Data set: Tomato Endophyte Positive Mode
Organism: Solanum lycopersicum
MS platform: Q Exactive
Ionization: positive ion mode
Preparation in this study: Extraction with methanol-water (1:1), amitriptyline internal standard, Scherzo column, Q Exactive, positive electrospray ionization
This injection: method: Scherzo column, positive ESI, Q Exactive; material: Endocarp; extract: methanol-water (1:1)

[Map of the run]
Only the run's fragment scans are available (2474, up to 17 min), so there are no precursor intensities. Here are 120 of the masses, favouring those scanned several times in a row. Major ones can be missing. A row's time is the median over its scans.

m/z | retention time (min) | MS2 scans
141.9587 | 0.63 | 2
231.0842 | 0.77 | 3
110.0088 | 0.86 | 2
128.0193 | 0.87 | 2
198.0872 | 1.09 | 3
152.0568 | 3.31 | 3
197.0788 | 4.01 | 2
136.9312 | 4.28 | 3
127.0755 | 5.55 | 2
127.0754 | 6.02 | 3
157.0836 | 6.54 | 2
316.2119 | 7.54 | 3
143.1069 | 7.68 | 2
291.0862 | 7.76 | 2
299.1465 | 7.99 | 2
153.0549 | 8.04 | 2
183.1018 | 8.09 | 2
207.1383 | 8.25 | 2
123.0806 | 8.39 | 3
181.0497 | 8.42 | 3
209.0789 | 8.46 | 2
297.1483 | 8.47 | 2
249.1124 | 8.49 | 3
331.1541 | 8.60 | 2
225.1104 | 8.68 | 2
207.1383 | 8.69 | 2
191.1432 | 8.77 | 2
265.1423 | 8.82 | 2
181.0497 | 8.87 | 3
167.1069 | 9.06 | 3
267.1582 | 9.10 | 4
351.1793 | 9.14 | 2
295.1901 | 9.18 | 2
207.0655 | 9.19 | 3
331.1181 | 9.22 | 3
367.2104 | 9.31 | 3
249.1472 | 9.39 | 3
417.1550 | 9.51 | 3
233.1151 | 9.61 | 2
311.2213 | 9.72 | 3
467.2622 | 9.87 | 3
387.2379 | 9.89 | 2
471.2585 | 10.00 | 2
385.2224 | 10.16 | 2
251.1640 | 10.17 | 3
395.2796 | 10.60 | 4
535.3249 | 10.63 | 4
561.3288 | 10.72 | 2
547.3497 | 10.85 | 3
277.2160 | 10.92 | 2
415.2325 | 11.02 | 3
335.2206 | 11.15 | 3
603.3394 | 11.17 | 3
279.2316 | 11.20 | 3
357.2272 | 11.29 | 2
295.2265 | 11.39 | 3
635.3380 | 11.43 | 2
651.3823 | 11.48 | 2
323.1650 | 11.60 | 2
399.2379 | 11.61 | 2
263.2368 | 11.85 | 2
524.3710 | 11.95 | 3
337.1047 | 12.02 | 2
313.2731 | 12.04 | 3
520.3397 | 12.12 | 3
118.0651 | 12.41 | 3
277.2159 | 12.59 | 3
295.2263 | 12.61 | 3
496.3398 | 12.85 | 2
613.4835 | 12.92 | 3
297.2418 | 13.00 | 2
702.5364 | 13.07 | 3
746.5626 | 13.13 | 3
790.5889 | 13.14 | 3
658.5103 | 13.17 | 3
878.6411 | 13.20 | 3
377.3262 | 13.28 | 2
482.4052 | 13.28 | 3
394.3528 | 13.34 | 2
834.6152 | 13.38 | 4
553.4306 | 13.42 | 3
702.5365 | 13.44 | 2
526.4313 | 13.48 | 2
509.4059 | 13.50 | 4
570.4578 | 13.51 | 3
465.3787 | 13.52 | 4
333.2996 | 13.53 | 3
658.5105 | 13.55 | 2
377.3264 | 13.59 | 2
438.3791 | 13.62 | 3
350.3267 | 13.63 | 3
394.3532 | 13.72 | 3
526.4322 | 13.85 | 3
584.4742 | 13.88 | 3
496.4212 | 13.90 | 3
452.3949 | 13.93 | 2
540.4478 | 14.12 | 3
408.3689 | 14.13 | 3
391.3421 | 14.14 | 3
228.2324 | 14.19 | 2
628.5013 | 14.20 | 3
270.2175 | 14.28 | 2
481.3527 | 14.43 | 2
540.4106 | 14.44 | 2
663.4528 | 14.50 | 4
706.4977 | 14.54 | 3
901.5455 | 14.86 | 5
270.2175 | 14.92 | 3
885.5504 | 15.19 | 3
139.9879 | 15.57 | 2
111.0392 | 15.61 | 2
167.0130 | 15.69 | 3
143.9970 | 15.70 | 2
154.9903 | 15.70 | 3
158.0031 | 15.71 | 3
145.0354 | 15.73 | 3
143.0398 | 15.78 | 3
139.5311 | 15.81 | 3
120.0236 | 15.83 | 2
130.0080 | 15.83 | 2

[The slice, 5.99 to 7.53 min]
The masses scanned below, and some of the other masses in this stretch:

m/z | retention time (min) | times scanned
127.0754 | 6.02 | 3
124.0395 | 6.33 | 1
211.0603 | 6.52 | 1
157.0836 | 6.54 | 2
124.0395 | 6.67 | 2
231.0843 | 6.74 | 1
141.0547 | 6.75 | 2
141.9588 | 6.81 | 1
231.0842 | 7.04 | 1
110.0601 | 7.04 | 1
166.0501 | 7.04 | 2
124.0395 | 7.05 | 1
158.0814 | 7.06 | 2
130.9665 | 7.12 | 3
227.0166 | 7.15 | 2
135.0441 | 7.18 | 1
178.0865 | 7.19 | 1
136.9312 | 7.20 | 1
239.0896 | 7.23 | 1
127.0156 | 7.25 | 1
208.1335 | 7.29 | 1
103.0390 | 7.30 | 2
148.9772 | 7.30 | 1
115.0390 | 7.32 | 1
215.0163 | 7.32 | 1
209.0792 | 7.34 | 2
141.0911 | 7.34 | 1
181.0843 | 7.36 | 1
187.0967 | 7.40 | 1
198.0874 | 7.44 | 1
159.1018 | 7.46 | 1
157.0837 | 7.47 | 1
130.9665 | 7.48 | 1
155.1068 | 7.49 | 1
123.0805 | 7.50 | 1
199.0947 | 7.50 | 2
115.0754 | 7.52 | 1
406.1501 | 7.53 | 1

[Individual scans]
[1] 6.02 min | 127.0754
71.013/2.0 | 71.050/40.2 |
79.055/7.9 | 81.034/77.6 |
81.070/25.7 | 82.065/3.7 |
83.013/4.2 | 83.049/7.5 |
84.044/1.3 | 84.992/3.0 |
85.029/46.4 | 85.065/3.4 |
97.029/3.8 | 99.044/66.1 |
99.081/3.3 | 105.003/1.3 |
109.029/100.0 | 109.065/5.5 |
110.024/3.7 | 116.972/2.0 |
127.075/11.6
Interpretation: C7H11O2+; most likely C7H10O2 as [M+H]+. No structure assigned. Estimated probability 0.80.
Assigned peaks:
- m/z 71.050 C4H7O+ loss of C3H4O
- m/z 79.055 C6H7+ loss of CH4O2
- m/z 81.034 C5H5O+ loss of C2H6O
- m/z 81.070 C6H9+ loss of CH2O2
- m/z 83.013 C4H3O2+ loss of C3H8
- m/z 83.049 C5H7O+ loss of C2H4O
- m/z 85.029 C4H5O2+ loss of C3H6
- m/z 99.044 C5H7O2+ loss of C2H4
- m/z 109.065 C7H9O+ loss of H2O
- m/z 127.075 precursor
Structure candidates for C7H10O2 [M+H]+, most likely first:
- 2-(Ethoxymethyl)furan, CCOCc1ccco1 (0.31)
- 6-heptynoic acid, C#CCCCCC(=O)O (0.08)
- 3-propylcyclobutane-1,2-dione, CCCC1CC(=O)C1=O (0.03)
- none of these (0.58)

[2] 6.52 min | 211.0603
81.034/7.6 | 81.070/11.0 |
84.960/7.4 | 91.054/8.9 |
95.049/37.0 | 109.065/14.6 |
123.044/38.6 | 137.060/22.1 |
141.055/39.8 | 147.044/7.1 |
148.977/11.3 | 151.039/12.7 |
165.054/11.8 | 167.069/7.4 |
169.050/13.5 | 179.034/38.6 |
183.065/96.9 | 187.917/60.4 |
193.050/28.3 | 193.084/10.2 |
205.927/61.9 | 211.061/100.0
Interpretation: The ion is C10H11O5+. Estimated probability 1.00.
Assigned peaks:
- m/z 81.034 C5H5O+
- m/z 81.070 C6H9+
- m/z 91.054 C7H7+
- m/z 95.049 C6H7O+
- m/z 109.065 C7H9O+
- m/z 123.044 C7H7O2+ loss of C3H4O3
- m/z 137.060 C8H9O2+ loss of C2H2O3
- m/z 141.055 C7H9O3+ loss of C3H2O2
- m/z 147.044 C9H7O2+ loss of CH2O2 + H2O
- m/z 151.039 C8H7O3+ loss of C2H4O2
- m/z 165.054 C9H9O3+ loss of CH2O2
- m/z 169.050 C8H9O4+ loss of C2H2O
- m/z 179.034 C9H7O4+ loss of CH4O
- m/z 183.065 C9H11O4+ loss of CO
- m/z 193.050 C10H9O4+ loss of H2O
- m/z 211.061 precursor

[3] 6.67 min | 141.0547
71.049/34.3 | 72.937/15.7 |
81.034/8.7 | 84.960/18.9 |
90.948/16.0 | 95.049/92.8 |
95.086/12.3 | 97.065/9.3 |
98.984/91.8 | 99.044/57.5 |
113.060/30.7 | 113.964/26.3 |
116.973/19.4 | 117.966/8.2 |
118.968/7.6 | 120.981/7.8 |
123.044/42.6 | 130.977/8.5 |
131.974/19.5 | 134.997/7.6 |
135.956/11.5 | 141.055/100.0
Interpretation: The ion is C7H9O3+. Estimated probability 1.00.
Assigned peaks:
- m/z 71.049 C4H7O+ loss of C3H2O2
- m/z 81.034 C5H5O+ loss of C2H4O2
- m/z 95.049 C6H7O+ loss of CH2O2
- m/z 97.065 C6H9O+ loss of CO2
- m/z 99.044 C5H7O2+ loss of C2H2O
- m/z 113.060 C6H9O2+ loss of CO
- m/z 123.044 C7H7O2+ loss of H2O
- m/z 141.055 precursor

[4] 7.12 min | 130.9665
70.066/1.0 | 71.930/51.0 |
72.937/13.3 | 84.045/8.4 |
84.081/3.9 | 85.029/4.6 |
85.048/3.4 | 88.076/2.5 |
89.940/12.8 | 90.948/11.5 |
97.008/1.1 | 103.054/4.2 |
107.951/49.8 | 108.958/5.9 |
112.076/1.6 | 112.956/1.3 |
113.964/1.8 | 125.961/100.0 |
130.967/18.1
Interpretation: Reads as inorganic or metal-containing ion. Estimated probability 0.80.

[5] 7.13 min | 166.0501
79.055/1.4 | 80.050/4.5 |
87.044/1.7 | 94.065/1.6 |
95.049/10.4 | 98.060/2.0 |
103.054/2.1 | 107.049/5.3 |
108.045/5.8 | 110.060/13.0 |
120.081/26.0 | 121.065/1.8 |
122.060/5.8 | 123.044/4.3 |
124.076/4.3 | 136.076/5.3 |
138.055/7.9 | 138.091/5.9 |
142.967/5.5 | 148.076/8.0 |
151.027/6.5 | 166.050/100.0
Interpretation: C8H8NO3+; most likely C8H7NO3 as [M+H]+. No structure assigned. Estimated probability 0.85.
Assigned peaks:
- m/z 79.055 C6H7+ loss of C2HNO3
- m/z 80.050 C5H6N+ loss of C3H2O3
- m/z 94.065 C6H8N+ loss of C2O3
- m/z 95.049 C6H7O+ loss of C2HNO2
- m/z 107.049 C7H7O+ loss of CHNO2
- m/z 108.045 C6H6NO+ loss of C2H2O2
- m/z 110.060 C6H8NO+ loss of C2O2
- m/z 122.060 C7H8NO+ loss of CO2
- m/z 123.044 C7H7O2+ loss of HNCO
- m/z 138.055 C7H8NO2+ loss of CO
- m/z 151.027 C7H5NO3+•
- m/z 166.050 precursor
Structure candidates for C8H7NO3 [M+H]+, most likely first:
- Coixol, COc1ccc2nc(O)oc2c1 (0.44)
- 5-methoxy-3H-1,3-benzoxazol-2-one, COc1ccc2oc(=O)[nH]c2c1 (0.11)
- none of these (0.45)

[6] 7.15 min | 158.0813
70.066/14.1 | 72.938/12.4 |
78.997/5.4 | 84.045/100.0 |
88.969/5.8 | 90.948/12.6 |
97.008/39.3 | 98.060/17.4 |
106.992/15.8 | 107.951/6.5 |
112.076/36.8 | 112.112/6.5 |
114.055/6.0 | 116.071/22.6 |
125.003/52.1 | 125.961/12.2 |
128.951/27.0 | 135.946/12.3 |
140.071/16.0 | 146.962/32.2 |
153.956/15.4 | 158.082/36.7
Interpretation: The ion is C7H12NO3+.

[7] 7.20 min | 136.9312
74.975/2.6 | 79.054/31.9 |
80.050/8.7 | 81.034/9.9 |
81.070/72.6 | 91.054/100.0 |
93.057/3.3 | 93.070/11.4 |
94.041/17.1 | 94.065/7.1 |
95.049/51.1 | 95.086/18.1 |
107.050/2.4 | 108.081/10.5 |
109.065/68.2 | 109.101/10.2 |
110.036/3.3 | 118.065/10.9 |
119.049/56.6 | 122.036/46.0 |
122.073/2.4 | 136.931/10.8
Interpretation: No formula scored well. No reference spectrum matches.

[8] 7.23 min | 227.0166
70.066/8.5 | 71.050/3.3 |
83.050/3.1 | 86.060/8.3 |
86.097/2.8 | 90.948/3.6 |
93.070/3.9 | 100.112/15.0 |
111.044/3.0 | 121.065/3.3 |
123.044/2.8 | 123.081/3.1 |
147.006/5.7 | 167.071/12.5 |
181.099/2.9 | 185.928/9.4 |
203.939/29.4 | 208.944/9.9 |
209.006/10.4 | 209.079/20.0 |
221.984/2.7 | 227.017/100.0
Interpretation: Neutral losses: H2O to 209.006. Small ions: 71.050 C4H7O+. No formula scored well. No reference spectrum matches.

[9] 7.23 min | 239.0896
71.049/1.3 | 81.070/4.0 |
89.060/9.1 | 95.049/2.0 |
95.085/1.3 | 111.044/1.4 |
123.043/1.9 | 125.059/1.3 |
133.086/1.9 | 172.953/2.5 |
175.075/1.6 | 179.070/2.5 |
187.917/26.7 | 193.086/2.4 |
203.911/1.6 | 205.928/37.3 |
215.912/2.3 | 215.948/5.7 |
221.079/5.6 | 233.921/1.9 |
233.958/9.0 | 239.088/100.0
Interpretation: Neutral losses: H2O to 221.079. Small ions: 89.060 C4H9O2+, 81.070 C6H9+. No formula scored well. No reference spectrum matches.

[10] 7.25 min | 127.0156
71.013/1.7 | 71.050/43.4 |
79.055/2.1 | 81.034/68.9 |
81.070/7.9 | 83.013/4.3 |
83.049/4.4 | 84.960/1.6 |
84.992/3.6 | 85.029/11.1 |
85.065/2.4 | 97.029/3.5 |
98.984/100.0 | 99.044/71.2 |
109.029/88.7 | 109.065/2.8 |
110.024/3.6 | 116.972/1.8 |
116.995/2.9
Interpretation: Likely Ethyl dihydrogen phosphate, CCOP(=O)(O)O (C2H7O4P, [M+H]+).

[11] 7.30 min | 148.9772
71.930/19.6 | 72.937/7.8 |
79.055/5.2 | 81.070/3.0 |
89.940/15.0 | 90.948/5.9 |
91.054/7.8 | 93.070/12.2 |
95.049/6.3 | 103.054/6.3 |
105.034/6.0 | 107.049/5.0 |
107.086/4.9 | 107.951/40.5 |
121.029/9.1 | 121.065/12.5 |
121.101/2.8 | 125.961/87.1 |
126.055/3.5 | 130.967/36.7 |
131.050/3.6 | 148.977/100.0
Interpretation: Reads as iron adduct ion (FeC2H7NO3+). Estimated probability 0.97.

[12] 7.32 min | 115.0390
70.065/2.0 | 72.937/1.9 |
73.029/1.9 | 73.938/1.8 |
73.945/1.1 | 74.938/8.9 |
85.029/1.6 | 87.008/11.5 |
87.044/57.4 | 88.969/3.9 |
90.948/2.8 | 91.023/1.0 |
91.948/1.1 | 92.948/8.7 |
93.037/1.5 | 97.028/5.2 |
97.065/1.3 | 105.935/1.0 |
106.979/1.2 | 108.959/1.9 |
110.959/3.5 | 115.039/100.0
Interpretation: C5H7O3+; most likely C5H6O3 as [M+H]+. No structure assigned. This scan alone may not settle the call. Estimated probability 0.80.
Assigned peaks:
- m/z 87.008 C3H3O3+ loss of C2H4
- m/z 87.044 C4H7O2+ loss of CO
- m/z 97.028 C5H5O2+ loss of H2O
- m/z 115.039 precursor
Structure candidates for C5H6O3 [M+H]+, most likely first:
- 4-hydroxy-2,3-dihydropyran-6-one, O=C1C=C(O)CCO1 (0.08)
- 2,3-dihydro-1,4-dioxepin-5-one, O=C1C=COCCO1 (0.04)
- CC1=C(O)C(=O)CO1 (0.04)
- none of these (0.84)

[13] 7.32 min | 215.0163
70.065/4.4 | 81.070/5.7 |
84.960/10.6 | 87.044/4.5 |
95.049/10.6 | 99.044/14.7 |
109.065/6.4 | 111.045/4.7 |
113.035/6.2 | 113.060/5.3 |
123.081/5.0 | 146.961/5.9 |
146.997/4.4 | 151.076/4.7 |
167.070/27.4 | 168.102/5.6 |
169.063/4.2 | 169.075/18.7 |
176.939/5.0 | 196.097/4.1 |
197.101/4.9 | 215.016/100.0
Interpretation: Small ions: 87.044 C4H7O2+. No formula scored well. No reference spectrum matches.

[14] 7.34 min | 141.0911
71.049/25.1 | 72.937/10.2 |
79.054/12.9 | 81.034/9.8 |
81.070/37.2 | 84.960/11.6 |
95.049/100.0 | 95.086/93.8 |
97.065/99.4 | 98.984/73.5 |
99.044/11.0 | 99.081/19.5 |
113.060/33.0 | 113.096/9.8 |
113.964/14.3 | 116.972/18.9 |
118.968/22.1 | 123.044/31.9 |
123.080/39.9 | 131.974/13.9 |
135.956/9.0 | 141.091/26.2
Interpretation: The ion is C8H13O2+. Estimated probability 1.00.
Assigned peaks:
- m/z 71.049 C4H7O+ loss of C4H6O
- m/z 79.054 C6H7+ loss of C2H6O2
- m/z 81.034 C5H5O+ loss of C3H8O
- m/z 81.070 C6H9+ loss of C2H4O2
- m/z 95.049 C6H7O+ loss of C2H6O
- m/z 95.086 C7H11+ loss of CH2O2
- m/z 97.065 C6H9O+ loss of C2H4O
- m/z 99.044 C5H7O2+ loss of C3H6
- m/z 99.081 C6H11O+ loss of C2H2O
- m/z 113.060 C6H9O2+ loss of C2H4
- m/z 113.096 C7H13O+ loss of CO
- m/z 123.080 C8H11O+ loss of H2O
- m/z 141.091 precursor
Structure candidates, most likely first:
- 3-(oxan-2-yl)propanoic acid, O=C(O)CCC1CCCCO1 as [M+H-H2O]+ (0.05)
- Dimedone, CC1(C)CC(=O)CC(=O)C1 as [M+H]+ (0.05)
- 5-(1-hydroxy-2-methylpropyl)oxolan-2-one, CC(C)C(O)C1CCC(=O)O1 as [M+H-H2O]+ (0.05)
- none of these (0.85)

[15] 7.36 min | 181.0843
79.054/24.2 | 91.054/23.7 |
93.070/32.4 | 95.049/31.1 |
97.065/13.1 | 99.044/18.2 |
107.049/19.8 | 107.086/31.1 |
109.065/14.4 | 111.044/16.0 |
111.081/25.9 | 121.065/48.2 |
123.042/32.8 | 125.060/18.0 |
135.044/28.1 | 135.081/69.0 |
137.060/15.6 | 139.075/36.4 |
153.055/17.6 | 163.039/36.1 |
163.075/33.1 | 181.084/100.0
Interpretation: Best ion formula, uncertain: C8H14NaO3+. The call may need more than this one scan. Estimated probability 0.70.
Assigned peaks:
- m/z 79.054 C6H7+
- m/z 91.054 C7H7+
- m/z 93.070 C7H9+
- m/z 95.049 C6H7O+
- m/z 97.065 C6H9O+ loss of C2H5NaO2
- m/z 99.044 C5H7O2+ loss of C3H7NaO
- m/z 107.049 C7H7O+
- m/z 107.086 C8H11+
- m/z 109.065 C7H9O+
- m/z 111.044 C6H7O2+
- m/z 111.081 C7H11O+ loss of CH3NaO2
- m/z 121.065 C8H9O+
- m/z 123.042 C5H8NaO2+ loss of C3H6O
- m/z 125.060 C7H9O2+
- m/z 139.075 C8H11O2+
- m/z 181.084 precursor

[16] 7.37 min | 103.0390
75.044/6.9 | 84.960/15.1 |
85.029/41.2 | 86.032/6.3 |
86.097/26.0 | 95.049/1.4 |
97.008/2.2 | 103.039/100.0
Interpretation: Neutral losses: H2O to 85.029, CO to 75.044. Small ions: 85.029 C4H5O2+, 75.044 C3H7O2+. No formula scored well. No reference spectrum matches.

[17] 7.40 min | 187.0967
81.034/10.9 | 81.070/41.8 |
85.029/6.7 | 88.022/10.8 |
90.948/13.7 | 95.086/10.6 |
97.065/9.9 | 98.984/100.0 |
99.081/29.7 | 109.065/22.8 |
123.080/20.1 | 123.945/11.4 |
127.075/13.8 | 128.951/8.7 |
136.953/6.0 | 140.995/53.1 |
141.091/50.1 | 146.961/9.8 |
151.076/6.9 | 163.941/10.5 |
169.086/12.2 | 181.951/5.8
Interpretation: The ion is C9H15O4+. Estimated probability 0.94.
Assigned peaks:
- m/z 81.034 C5H5O+
- m/z 81.070 C6H9+
- m/z 85.029 C4H5O2+
- m/z 95.086 C7H11+ loss of C2H4O4
- m/z 97.065 C6H9O+ loss of C3H6O3
- m/z 99.081 C6H11O+ loss of C3H4O3
- m/z 109.065 C7H9O+ loss of C2H6O3
- m/z 123.080 C8H11O+ loss of CH2O2 + H2O
- m/z 127.075 C7H11O2+ loss of C2H4O2
- m/z 141.091 C8H13O2+ loss of CH2O2
- m/z 151.076 C9H11O2+ loss of 2 H2O
- m/z 169.086 C9H13O3+ loss of H2O
Structure candidates for C9H14O4 [M+H]+, most likely first:
- 1,1-Cyclopentanediacetic acid, O=C(O)CC1(CC(=O)O)CCCC1 (0.11)
- methyl 2,5-dimethyl-6-oxooxane-2-carboxylate, COC(=O)C1(C)CCC(C)C(=O)O1 (0.04)
- none of these (0.85)

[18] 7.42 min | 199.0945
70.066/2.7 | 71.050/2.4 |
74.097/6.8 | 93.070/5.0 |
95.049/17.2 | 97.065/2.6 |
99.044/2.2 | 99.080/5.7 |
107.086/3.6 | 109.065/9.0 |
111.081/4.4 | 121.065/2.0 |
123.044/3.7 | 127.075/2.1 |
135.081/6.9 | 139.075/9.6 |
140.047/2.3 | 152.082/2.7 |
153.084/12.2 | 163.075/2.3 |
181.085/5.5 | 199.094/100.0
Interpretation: Neutral losses: H2O to 181.085. Small ions: 152.082 C7H10N3O+, 127.075 C7H11O2+, 123.044 C7H7O2+, 71.050 C4H7O+, 70.066 C4H8N+. No formula scored well. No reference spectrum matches.

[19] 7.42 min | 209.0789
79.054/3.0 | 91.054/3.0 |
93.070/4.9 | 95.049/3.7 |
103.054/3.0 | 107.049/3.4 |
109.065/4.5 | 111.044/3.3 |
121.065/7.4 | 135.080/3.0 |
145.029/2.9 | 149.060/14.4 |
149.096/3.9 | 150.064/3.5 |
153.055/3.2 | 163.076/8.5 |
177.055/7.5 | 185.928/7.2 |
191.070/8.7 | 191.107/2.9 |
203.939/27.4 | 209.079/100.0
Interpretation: The ion is C9H14NaO4+. This ion alone may not settle the call.

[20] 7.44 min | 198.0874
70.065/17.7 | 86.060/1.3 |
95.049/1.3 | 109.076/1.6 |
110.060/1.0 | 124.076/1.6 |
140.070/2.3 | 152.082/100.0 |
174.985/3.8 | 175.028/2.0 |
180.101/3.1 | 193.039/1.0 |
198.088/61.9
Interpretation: C8H12N3O3+; most likely C8H11N3O3 as [M+H]+. No structure assigned. Estimated probability 0.95.
Assigned peaks:
- m/z 70.065 C4H8N+
- m/z 152.082 C7H10N3O+ loss of CH2O2
- m/z 198.088 precursor
Structure candidates for C8H11N3O3 [M+H]+, most likely first:
- N-Acetylhistidine, CC(=O)NC(Cc1cnc[nH]1)C(=O)O (0.15)
- none of these (0.85)

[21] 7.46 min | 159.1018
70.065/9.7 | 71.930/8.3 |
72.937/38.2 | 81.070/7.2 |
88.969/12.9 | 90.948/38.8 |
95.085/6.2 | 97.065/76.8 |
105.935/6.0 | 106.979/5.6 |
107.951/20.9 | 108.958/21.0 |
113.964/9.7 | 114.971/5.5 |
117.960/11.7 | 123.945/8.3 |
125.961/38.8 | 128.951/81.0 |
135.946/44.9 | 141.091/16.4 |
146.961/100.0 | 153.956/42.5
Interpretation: C8H15O3+; most likely C8H14O3 as [M+H]+. No structure assigned. Much of the strong signal is not assigned to this ion.

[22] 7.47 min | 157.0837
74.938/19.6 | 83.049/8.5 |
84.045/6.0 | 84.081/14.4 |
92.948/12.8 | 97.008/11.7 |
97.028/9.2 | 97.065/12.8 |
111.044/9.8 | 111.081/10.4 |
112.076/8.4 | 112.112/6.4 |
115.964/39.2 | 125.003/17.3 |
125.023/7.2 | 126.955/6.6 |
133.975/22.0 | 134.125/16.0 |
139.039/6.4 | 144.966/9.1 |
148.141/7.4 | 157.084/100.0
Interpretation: Small ions: 112.076 C6H10NO+, 111.044 C6H7O2+, 84.081 C5H10N+, 84.045 C4H6NO+, 83.049 C5H7O+. No formula scored well. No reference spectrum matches.

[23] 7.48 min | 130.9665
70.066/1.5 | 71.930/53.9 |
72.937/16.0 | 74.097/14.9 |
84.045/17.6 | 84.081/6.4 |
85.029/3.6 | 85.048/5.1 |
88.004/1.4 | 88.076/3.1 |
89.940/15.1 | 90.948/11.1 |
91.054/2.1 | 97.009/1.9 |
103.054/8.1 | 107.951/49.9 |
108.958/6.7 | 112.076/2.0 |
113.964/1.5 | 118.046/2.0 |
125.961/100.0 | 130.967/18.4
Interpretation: Reads as inorganic or metal-containing ion. Estimated probability 0.80.

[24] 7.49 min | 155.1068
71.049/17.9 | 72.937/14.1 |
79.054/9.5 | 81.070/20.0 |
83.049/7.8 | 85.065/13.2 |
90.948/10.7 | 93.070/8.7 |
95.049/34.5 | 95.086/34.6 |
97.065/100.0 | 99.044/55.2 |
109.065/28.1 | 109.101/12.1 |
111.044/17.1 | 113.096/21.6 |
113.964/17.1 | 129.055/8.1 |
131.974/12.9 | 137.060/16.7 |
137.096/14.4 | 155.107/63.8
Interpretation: C9H15O2+; most likely C9H14O2 as [M+H]+. No structure assigned. Estimated probability 0.84.
Assigned peaks:
- m/z 71.049 C4H7O+ loss of C5H8O
- m/z 79.054 C6H7+ loss of C3H8O2
- m/z 81.070 C6H9+ loss of C3H6O2
- m/z 83.049 C5H7O+ loss of C4H8O
- m/z 85.065 C5H9O+ loss of C4H6O
- m/z 93.070 C7H9+ loss of C2H6O2
- m/z 95.049 C6H7O+ loss of C3H8O
- m/z 95.086 C7H11+ loss of C2H4O2
- m/z 97.065 C6H9O+ loss of C3H6O
- m/z 99.044 C5H7O2+ loss of C4H8
- m/z 109.065 C7H9O+ loss of C2H6O
- m/z 109.101 C8H13+ loss of CH2O2
- m/z 111.044 C6H7O2+ loss of C3H8
- m/z 113.096 C7H13O+ loss of C2H2O
- m/z 137.096 C9H13O+ loss of H2O
- m/z 155.107 precursor

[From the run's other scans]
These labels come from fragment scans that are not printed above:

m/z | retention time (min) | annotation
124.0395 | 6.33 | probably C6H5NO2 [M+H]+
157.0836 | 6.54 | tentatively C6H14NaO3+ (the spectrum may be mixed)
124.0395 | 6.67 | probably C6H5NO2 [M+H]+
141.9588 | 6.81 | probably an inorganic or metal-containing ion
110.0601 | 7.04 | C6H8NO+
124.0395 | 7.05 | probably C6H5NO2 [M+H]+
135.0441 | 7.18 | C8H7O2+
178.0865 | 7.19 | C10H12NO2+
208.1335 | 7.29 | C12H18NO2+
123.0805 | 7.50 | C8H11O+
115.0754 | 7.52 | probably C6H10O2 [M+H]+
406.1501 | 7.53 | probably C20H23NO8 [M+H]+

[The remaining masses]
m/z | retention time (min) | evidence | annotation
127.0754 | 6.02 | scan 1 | probably C7H10O2 [M+H]+
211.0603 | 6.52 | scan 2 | C10H11O5+
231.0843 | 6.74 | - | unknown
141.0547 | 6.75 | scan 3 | C7H9O3+
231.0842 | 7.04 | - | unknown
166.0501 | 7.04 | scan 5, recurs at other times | probably C8H7NO3 [M+H]+ (perhaps background, or a peak's tail)
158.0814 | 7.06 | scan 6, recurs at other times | probably C7H12NO3+ (perhaps background, or a peak's tail)
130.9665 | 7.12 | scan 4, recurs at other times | probably an inorganic or metal-containing ion (perhaps background, or a peak's tail)
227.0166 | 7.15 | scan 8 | unknown
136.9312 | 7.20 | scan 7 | unknown
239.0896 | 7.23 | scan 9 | unknown
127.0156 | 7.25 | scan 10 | likely Ethyl dihydrogen phosphate, C2H7O4P [M+H]+
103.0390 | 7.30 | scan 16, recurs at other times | unknown (perhaps background, or a peak's tail)
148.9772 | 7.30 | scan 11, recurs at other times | probably an iron adduct ion (perhaps background, or a peak's tail)
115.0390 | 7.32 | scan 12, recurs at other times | probably C5H6O3 [M+H]+ (perhaps background, or a peak's tail)
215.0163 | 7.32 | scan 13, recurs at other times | unknown (perhaps background, or a peak's tail)
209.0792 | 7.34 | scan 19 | probably C9H14NaO4+
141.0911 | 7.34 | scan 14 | C8H13O2+
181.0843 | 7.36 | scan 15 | tentatively C8H14NaO3+
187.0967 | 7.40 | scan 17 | C9H15O4+
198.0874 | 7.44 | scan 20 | probably C8H11N3O3 [M+H]+
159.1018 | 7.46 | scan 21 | probably C8H14O3 [M+H]+ (the spectrum may be mixed)
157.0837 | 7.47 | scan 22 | unknown
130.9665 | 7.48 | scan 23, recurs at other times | probably an inorganic or metal-containing ion (perhaps background, or a peak's tail)
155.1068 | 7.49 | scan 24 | probably C9H14O2 [M+H]+
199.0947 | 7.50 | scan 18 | unknown